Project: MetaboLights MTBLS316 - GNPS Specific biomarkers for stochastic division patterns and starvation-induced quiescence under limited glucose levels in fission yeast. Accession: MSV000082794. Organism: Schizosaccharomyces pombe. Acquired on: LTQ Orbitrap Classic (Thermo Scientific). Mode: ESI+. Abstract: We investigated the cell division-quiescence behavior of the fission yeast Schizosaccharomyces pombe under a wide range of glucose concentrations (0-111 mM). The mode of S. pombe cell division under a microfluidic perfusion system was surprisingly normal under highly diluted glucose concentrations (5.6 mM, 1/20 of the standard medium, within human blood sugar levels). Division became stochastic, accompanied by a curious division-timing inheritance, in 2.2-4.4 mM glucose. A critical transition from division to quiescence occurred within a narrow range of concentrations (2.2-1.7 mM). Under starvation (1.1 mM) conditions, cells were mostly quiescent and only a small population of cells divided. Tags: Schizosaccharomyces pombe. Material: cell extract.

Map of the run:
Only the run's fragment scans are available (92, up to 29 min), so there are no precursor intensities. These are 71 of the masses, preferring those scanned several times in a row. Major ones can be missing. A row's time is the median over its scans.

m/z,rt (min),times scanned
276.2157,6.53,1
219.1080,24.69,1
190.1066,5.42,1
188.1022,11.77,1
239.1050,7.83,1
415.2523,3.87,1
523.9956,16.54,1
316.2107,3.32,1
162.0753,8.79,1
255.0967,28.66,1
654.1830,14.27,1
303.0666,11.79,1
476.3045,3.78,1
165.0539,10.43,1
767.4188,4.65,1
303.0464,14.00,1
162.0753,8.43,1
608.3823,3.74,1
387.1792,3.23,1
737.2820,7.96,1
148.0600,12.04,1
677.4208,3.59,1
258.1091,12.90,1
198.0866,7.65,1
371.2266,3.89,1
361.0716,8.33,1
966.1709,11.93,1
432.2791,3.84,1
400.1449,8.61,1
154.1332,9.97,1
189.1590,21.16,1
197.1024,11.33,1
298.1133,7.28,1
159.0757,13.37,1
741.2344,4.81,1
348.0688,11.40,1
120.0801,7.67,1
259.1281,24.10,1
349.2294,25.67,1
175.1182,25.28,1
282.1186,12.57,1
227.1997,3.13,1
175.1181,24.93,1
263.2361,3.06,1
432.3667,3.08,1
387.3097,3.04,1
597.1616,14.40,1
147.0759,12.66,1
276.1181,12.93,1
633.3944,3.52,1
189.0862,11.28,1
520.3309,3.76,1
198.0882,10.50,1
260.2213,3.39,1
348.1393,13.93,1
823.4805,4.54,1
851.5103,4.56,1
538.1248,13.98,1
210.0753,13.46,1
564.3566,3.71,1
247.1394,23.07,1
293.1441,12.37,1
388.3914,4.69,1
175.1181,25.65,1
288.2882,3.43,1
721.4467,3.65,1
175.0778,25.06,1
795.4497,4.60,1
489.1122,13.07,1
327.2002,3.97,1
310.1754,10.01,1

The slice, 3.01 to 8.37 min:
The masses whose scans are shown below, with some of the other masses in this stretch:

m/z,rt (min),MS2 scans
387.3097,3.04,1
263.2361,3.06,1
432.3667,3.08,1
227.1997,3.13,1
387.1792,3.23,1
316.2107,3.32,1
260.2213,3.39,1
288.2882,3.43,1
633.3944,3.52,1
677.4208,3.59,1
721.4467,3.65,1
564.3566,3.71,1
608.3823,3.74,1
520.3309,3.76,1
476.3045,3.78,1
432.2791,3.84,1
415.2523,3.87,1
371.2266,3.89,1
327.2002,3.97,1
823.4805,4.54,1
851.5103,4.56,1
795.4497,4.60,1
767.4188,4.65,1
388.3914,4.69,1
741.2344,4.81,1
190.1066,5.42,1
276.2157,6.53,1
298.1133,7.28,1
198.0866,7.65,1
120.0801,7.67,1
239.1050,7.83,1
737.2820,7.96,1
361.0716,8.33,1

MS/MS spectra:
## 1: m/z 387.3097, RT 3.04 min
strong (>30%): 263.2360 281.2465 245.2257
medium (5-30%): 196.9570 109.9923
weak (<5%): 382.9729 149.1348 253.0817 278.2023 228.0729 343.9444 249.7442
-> Candidate ion formulas, none certain: C23H39N4O+ 0.32.

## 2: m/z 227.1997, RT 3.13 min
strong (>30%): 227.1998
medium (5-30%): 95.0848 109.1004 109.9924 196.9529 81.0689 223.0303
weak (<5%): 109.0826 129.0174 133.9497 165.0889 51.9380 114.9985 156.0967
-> Ion formula probably C14H27O2+.

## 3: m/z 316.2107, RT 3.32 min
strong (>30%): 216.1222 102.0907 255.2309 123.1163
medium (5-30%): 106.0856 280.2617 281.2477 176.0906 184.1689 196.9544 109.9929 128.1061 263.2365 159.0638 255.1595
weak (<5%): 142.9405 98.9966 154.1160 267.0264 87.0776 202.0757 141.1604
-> Tentatively COC(=O)CCC(=O)OCCN1C(C)(C)CC(O)CC1(C)C (C16H29NO5, [M+H]+).
Possible structures for C16H29NO5 [M+H]+ (probability): 57% COC(=O)CCC(=O)OCCN1C(C)(C)CC(O)CC1(C)C; 7% C=C(CC(=O)OC)OOCCN1C(C)(C)CC(O)CC1(C)C; 5% COC(=O)CCC(=O)OCCN1C(C)(C)CCC(O)C1(C)C; 31% something else
Assigned peaks: 102.0907: C5H12NO+; 106.0856: C4H12NO2+; 123.1163: C9H15+; 128.1061: C7H14NO+; 159.0638: C7H11O4+; 176.0906: C7H14NO4+; 184.1689: C11H22NO+; 216.1222: C10H18NO4+; 255.1595: C14H23O4+ (loss of C2H7NO)

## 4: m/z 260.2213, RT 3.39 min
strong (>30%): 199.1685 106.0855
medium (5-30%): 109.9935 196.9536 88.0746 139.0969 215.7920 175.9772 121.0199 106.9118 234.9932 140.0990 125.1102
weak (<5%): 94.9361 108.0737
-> Low-mass fragments fit 106.0855 C4H12NO2+, 88.0746 C4H10NO+. Candidate ion formulas, none certain: C14H30NO3+ 0.47.

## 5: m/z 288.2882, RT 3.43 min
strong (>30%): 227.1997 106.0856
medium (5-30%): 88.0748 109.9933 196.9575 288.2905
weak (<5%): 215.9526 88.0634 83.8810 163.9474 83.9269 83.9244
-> The ion is C17H38NO2+.

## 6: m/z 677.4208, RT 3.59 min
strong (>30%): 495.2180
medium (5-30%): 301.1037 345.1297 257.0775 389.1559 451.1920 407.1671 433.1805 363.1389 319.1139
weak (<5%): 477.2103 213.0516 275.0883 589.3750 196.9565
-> Candidate ion formulas, none certain: C36H62NaO10+ 0.12; C31H66O13P+ 0.08.

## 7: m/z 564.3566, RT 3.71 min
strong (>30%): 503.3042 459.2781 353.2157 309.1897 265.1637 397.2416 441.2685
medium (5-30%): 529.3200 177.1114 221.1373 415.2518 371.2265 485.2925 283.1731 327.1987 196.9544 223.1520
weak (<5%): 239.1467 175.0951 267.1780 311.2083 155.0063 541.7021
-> Tentatively dodecaethylene glycol, OCCOCCOCCOCCOCCOCCOCCOCCOCCOCCOCCOCCO (C24H50O13, [M+NH4]+). Likely class: Organooxygen compounds.
Possible structures for C24H50O13 [M+NH4]+ (probability): 67% dodecaethylene glycol, OCCOCCOCCOCCOCCOCCOCCOCCOCCOCCOCCOCCO; 33% something else
Assigned peaks: 175.0951: C8H15O4+; 177.1114: C8H17O4+; 221.1373: C10H21O5+; 223.1520: C10H23O5+; 239.1467: C10H23O6+; 265.1637: C12H25O6+; 267.1780: C12H27O6+; 283.1731: C12H27O7+; 309.1897: C14H29O7+; 327.1987: C14H31O8+; 371.2265: C16H35O9+; 415.2518: C18H39O10+; 459.2781: C20H43O11+; 485.2925: C22H45O11+; 503.3042: C22H47O12+ (loss of C2H7NO); 529.3200: C24H49O12+ (loss of H2O + NH3)

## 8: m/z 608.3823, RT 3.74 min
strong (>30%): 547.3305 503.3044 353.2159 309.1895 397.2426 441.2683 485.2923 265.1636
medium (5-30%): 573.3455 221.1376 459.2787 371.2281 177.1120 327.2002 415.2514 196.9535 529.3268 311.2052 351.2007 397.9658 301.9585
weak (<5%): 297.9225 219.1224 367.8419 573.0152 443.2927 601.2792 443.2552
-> Tentatively HO-PEG13-OH, OCCOCCOCCOCCOCCOCCOCCOCCOCCOCCOCCOCCOCCO (C26H54O14, [M+NH4]+).
Possible structures for C26H54O14 [M+NH4]+ (probability): 66% HO-PEG13-OH, OCCOCCOCCOCCOCCOCCOCCOCCOCCOCCOCCOCCOCCO; 34% something else
Assigned peaks: 177.1120: C8H17O4+; 219.1224: C10H19O5+; 221.1376: C10H21O5+; 265.1636: C12H25O6+; 309.1895: C14H29O7+; 311.2052: C14H31O7+; 327.2002: C14H31O8+; 371.2281: C16H35O9+; 415.2514: C18H39O10+; 459.2787: C20H43O11+; 503.3044: C22H47O12+; 547.3305: C24H51O13+ (loss of C2H7NO); 573.3455: C26H53O13+ (loss of H2O + NH3)

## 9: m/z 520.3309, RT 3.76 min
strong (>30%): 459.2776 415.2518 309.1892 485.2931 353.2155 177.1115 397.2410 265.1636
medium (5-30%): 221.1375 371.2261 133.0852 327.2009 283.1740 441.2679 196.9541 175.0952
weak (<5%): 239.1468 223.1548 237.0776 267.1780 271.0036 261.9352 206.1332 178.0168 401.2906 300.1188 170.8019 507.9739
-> Tentatively undecaethylene glycol, OCCOCCOCCOCCOCCOCCOCCOCCOCCOCCOCCO (C22H46O12, [M+NH4]+). Likely class: Organooxygen compounds.
Possible structures for C22H46O12 [M+NH4]+ (probability): 65% undecaethylene glycol, OCCOCCOCCOCCOCCOCCOCCOCCOCCOCCOCCO; 35% something else
Assigned peaks: 133.0852: C6H13O3+; 175.0952: C8H15O4+; 177.1115: C8H17O4+; 221.1375: C10H21O5+; 239.1468: C10H23O6+; 265.1636: C12H25O6+; 283.1740: C12H27O7+; 327.2009: C14H31O8+; 371.2261: C16H35O9+; 415.2518: C18H39O10+; 441.2679: C20H41O10+; 459.2776: C20H43O11+ (loss of C2H7NO); 485.2931: C22H45O11+ (loss of H2O + NH3)

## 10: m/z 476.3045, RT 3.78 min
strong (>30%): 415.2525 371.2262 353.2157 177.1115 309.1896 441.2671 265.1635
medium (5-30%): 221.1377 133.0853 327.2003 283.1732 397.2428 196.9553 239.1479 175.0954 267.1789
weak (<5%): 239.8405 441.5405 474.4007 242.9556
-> Tentatively decaethylene glycol, OCCOCCOCCOCCOCCOCCOCCOCCOCCOCCO (C20H42O11, [M+NH4]+). Likely class: Organooxygen compounds.
Possible structures for C20H42O11 [M+NH4]+ (probability): 53% decaethylene glycol, OCCOCCOCCOCCOCCOCCOCCOCCOCCOCCO; 5% CC(O)OCCOCCOCCOCCOCCOCCOCCOCCOCCO (in silico); 42% something else
Assigned peaks: 133.0853: C6H13O3+; 175.0954: C8H15O4+; 177.1115: C8H17O4+; 221.1377: C10H21O5+; 239.1479: C10H23O6+; 267.1789: C12H27O6+; 283.1732: C12H27O7+; 327.2003: C14H31O8+; 371.2262: C16H35O9+; 397.2428: C18H37O9+; 415.2525: C18H39O10+ (loss of C2H7NO); 441.2671: C20H41O10+ (loss of H2O + NH3)

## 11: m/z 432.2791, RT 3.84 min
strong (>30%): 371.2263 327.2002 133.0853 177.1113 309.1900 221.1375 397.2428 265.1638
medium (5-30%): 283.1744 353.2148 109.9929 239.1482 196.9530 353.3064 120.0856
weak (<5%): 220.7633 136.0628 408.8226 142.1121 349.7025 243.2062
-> Tentatively Nonaethylene glycol, OCCOCCOCCOCCOCCOCCOCCOCCOCCO (C18H38O10, [M+NH4]+). Likely class: Organooxygen compounds.
Possible structures for C18H38O10 [M+NH4]+ (probability): 61% Nonaethylene glycol, OCCOCCOCCOCCOCCOCCOCCOCCOCCO; 4% CC(O)OCCOCCOCCOCCOCCOCCOCCOCCO (in silico); 35% something else
Assigned peaks: 133.0853: C6H13O3+; 177.1113: C8H17O4+; 221.1375: C10H21O5+; 239.1482: C10H23O6+; 283.1744: C12H27O7+; 327.2002: C14H31O8+; 353.2148: C16H33O8+; 371.2263: C16H35O9+ (loss of C2H7NO); 397.2428: C18H37O9+ (loss of H2O + NH3)

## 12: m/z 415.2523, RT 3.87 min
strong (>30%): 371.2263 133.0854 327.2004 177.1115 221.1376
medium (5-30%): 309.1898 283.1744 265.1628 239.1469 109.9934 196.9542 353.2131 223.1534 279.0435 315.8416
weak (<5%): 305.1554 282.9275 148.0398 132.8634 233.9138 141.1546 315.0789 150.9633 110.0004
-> Comes out with scan 11, and the two masses fit one molecule, C18H38O10, as [M+NH4]+ there and [M+H]+ here. C18H38O10, [M+H]+: Nonaethylene glycol or an isomer (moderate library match). OCCOCCOCCOCCOCCOCCOCCOCCOCCO. (Organooxygen compounds).
Assigned peaks: 133.0854: C6H13O3+; 177.1115: C8H17O4+; 221.1376: C10H21O5+; 223.1534: C10H23O5+; 239.1469: C10H23O6+; 265.1628: C12H25O6+; 283.1744: C12H27O7+; 309.1898: C14H29O7+; 327.2004: C14H31O8+ (loss of C4H8O2); 371.2263: C16H35O9+ (loss of C2H4O)

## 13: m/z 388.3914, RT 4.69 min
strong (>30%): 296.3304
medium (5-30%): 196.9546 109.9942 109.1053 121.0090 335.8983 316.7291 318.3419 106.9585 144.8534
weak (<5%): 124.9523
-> [M]+ of C27H50N; a weak lead is N-Benzyldimethylstearyl ammonium, CCCCCCCCCCCCCCCCCC[N+](C)(C)Cc1ccccc1 or something close to it. Likely class: Benzene and substituted derivatives.
Assigned peaks: 296.3304: C20H42N+ (loss of C7H8)

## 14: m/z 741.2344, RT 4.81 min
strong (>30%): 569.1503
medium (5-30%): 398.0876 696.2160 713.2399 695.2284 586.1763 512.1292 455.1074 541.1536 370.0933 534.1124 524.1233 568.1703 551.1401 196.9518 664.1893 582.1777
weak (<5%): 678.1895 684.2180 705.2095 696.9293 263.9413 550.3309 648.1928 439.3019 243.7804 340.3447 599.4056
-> Precursor loses CO to 713.2399, CH3NO to 696.2160, CH2O2 to 695.2284.

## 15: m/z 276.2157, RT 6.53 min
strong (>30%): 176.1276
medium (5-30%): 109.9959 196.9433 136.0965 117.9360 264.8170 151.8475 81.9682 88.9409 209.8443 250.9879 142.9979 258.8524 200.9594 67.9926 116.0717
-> Low-mass fragments fit 136.0965 C5H14NO3+.

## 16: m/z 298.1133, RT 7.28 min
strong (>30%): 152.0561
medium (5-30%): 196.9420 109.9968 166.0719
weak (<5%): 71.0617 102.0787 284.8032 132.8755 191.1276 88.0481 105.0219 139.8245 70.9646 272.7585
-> Ion formula probably C11H16N5O5+.
Assigned peaks: 152.0561: C5H6N5O+; 166.0719: C6H8N5O+; 191.1276: C10H15N4+

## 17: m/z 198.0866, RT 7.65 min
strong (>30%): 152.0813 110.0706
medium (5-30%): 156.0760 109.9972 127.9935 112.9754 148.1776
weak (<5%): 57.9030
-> Likely N-Acetylhistidine, CC(=O)NC(Cc1cnc[nH]1)C(=O)O (C8H11N3O3, [M+H]+). Likely class: Carboxylic acids and derivatives.
Possible structures for C8H11N3O3 [M+H]+ (probability): 90% N-Acetylhistidine, CC(=O)NC(Cc1cnc[nH]1)C(=O)O; 10% something else
Assigned peaks: 109.9972: C3N3O2+ (loss of C5H12O); 110.0706: C5H8N3+ histidine immonium; 152.0813: C7H10N3O+ (loss of CH2O2); 156.0760: C6H10N3O2+ (loss of C2H2O)

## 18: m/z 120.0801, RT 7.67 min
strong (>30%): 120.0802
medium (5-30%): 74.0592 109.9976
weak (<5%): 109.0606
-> Ion formula probably C8H10N+.

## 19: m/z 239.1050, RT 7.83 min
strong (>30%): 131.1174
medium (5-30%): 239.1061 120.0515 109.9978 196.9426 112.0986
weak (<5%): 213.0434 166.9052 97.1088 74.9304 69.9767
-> Tentatively 4-(2-Hydroxyethyl)-1-piperazineethanesulfonic acid, O=S(=O)(O)CCN1CCN(CCO)CC1 (C8H18N2O4S, [M+H]+). Likely class: Diazinanes.
Possible structures for C8H18N2O4S [M+H]+ (probability): 64% 4-(2-Hydroxyethyl)-1-piperazineethanesulfonic acid, O=S(=O)(O)CCN1CCN(CCO)CC1; 36% something else
Assigned peaks: 131.1174: C6H15N2O+; 239.1061: C8H19N2O4S+ precursor

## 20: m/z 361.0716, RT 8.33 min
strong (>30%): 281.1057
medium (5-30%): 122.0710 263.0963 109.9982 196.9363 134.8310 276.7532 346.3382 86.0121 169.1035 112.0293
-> Precursor loses HPO3 to 281.1057, H3PO4 to 263.0963.

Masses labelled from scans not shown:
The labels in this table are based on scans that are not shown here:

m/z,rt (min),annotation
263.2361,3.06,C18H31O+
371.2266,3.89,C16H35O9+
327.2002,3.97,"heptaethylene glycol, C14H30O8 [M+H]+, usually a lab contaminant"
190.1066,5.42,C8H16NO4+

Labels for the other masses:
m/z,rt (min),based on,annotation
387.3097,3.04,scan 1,unlabelled
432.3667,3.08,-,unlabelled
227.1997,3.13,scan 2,tentatively C14H27O2+
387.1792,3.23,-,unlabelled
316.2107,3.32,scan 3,"tentatively COC(=O)CCC(=O)OCCN1C(C)(C)CC(O)CC1(C)C, C16H29NO5 [M+H]+, usually a lab contaminant"
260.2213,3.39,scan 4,unlabelled
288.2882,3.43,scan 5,C17H38NO2+
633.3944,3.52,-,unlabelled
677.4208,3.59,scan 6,unlabelled
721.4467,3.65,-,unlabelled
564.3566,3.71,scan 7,"tentatively dodecaethylene glycol, C24H50O13 [M+NH4]+, usually a lab contaminant"
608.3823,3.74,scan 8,"tentatively HO-PEG13-OH, C26H54O14 [M+NH4]+, usually a lab contaminant"
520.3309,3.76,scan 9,"tentatively undecaethylene glycol, C22H46O12 [M+NH4]+, usually a lab contaminant"
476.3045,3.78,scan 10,"tentatively decaethylene glycol, C20H42O11 [M+NH4]+, usually a lab contaminant"
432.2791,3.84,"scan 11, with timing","probably [M+NH4]+ of the molecule that gives 415.2523 (tentatively Nonaethylene glycol or an isomer), usually a lab contaminant"
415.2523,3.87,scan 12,"tentatively Nonaethylene glycol or an isomer, C18H38O10 [M+H]+, usually a lab contaminant"
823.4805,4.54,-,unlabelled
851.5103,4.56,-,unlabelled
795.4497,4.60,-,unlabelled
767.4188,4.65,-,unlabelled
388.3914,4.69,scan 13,"tentatively N-Benzyldimethylstearyl ammonium or an isomer, C27H50N [M]+, usually a lab contaminant"
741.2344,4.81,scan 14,unlabelled
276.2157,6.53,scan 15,unlabelled
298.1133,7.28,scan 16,tentatively C11H16N5O5+
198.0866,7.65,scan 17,"likely N-Acetylhistidine, C8H11N3O3 [M+H]+"
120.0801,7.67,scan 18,tentatively C8H10N+
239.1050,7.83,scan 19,"tentatively 4-(2-Hydroxyethyl)-1-piperazineethanesulfonic acid, C8H18N2O4S [M+H]+, usually a lab contaminant"
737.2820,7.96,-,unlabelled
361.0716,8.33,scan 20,unlabelled

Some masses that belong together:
- At 3.87 min, 2 masses probably come from one molecule, tentatively Nonaethylene glycol or an isomer (C18H38O10), usually a lab contaminant: 415.2523 [M+H]+ and 432.2791 [M+NH4]+.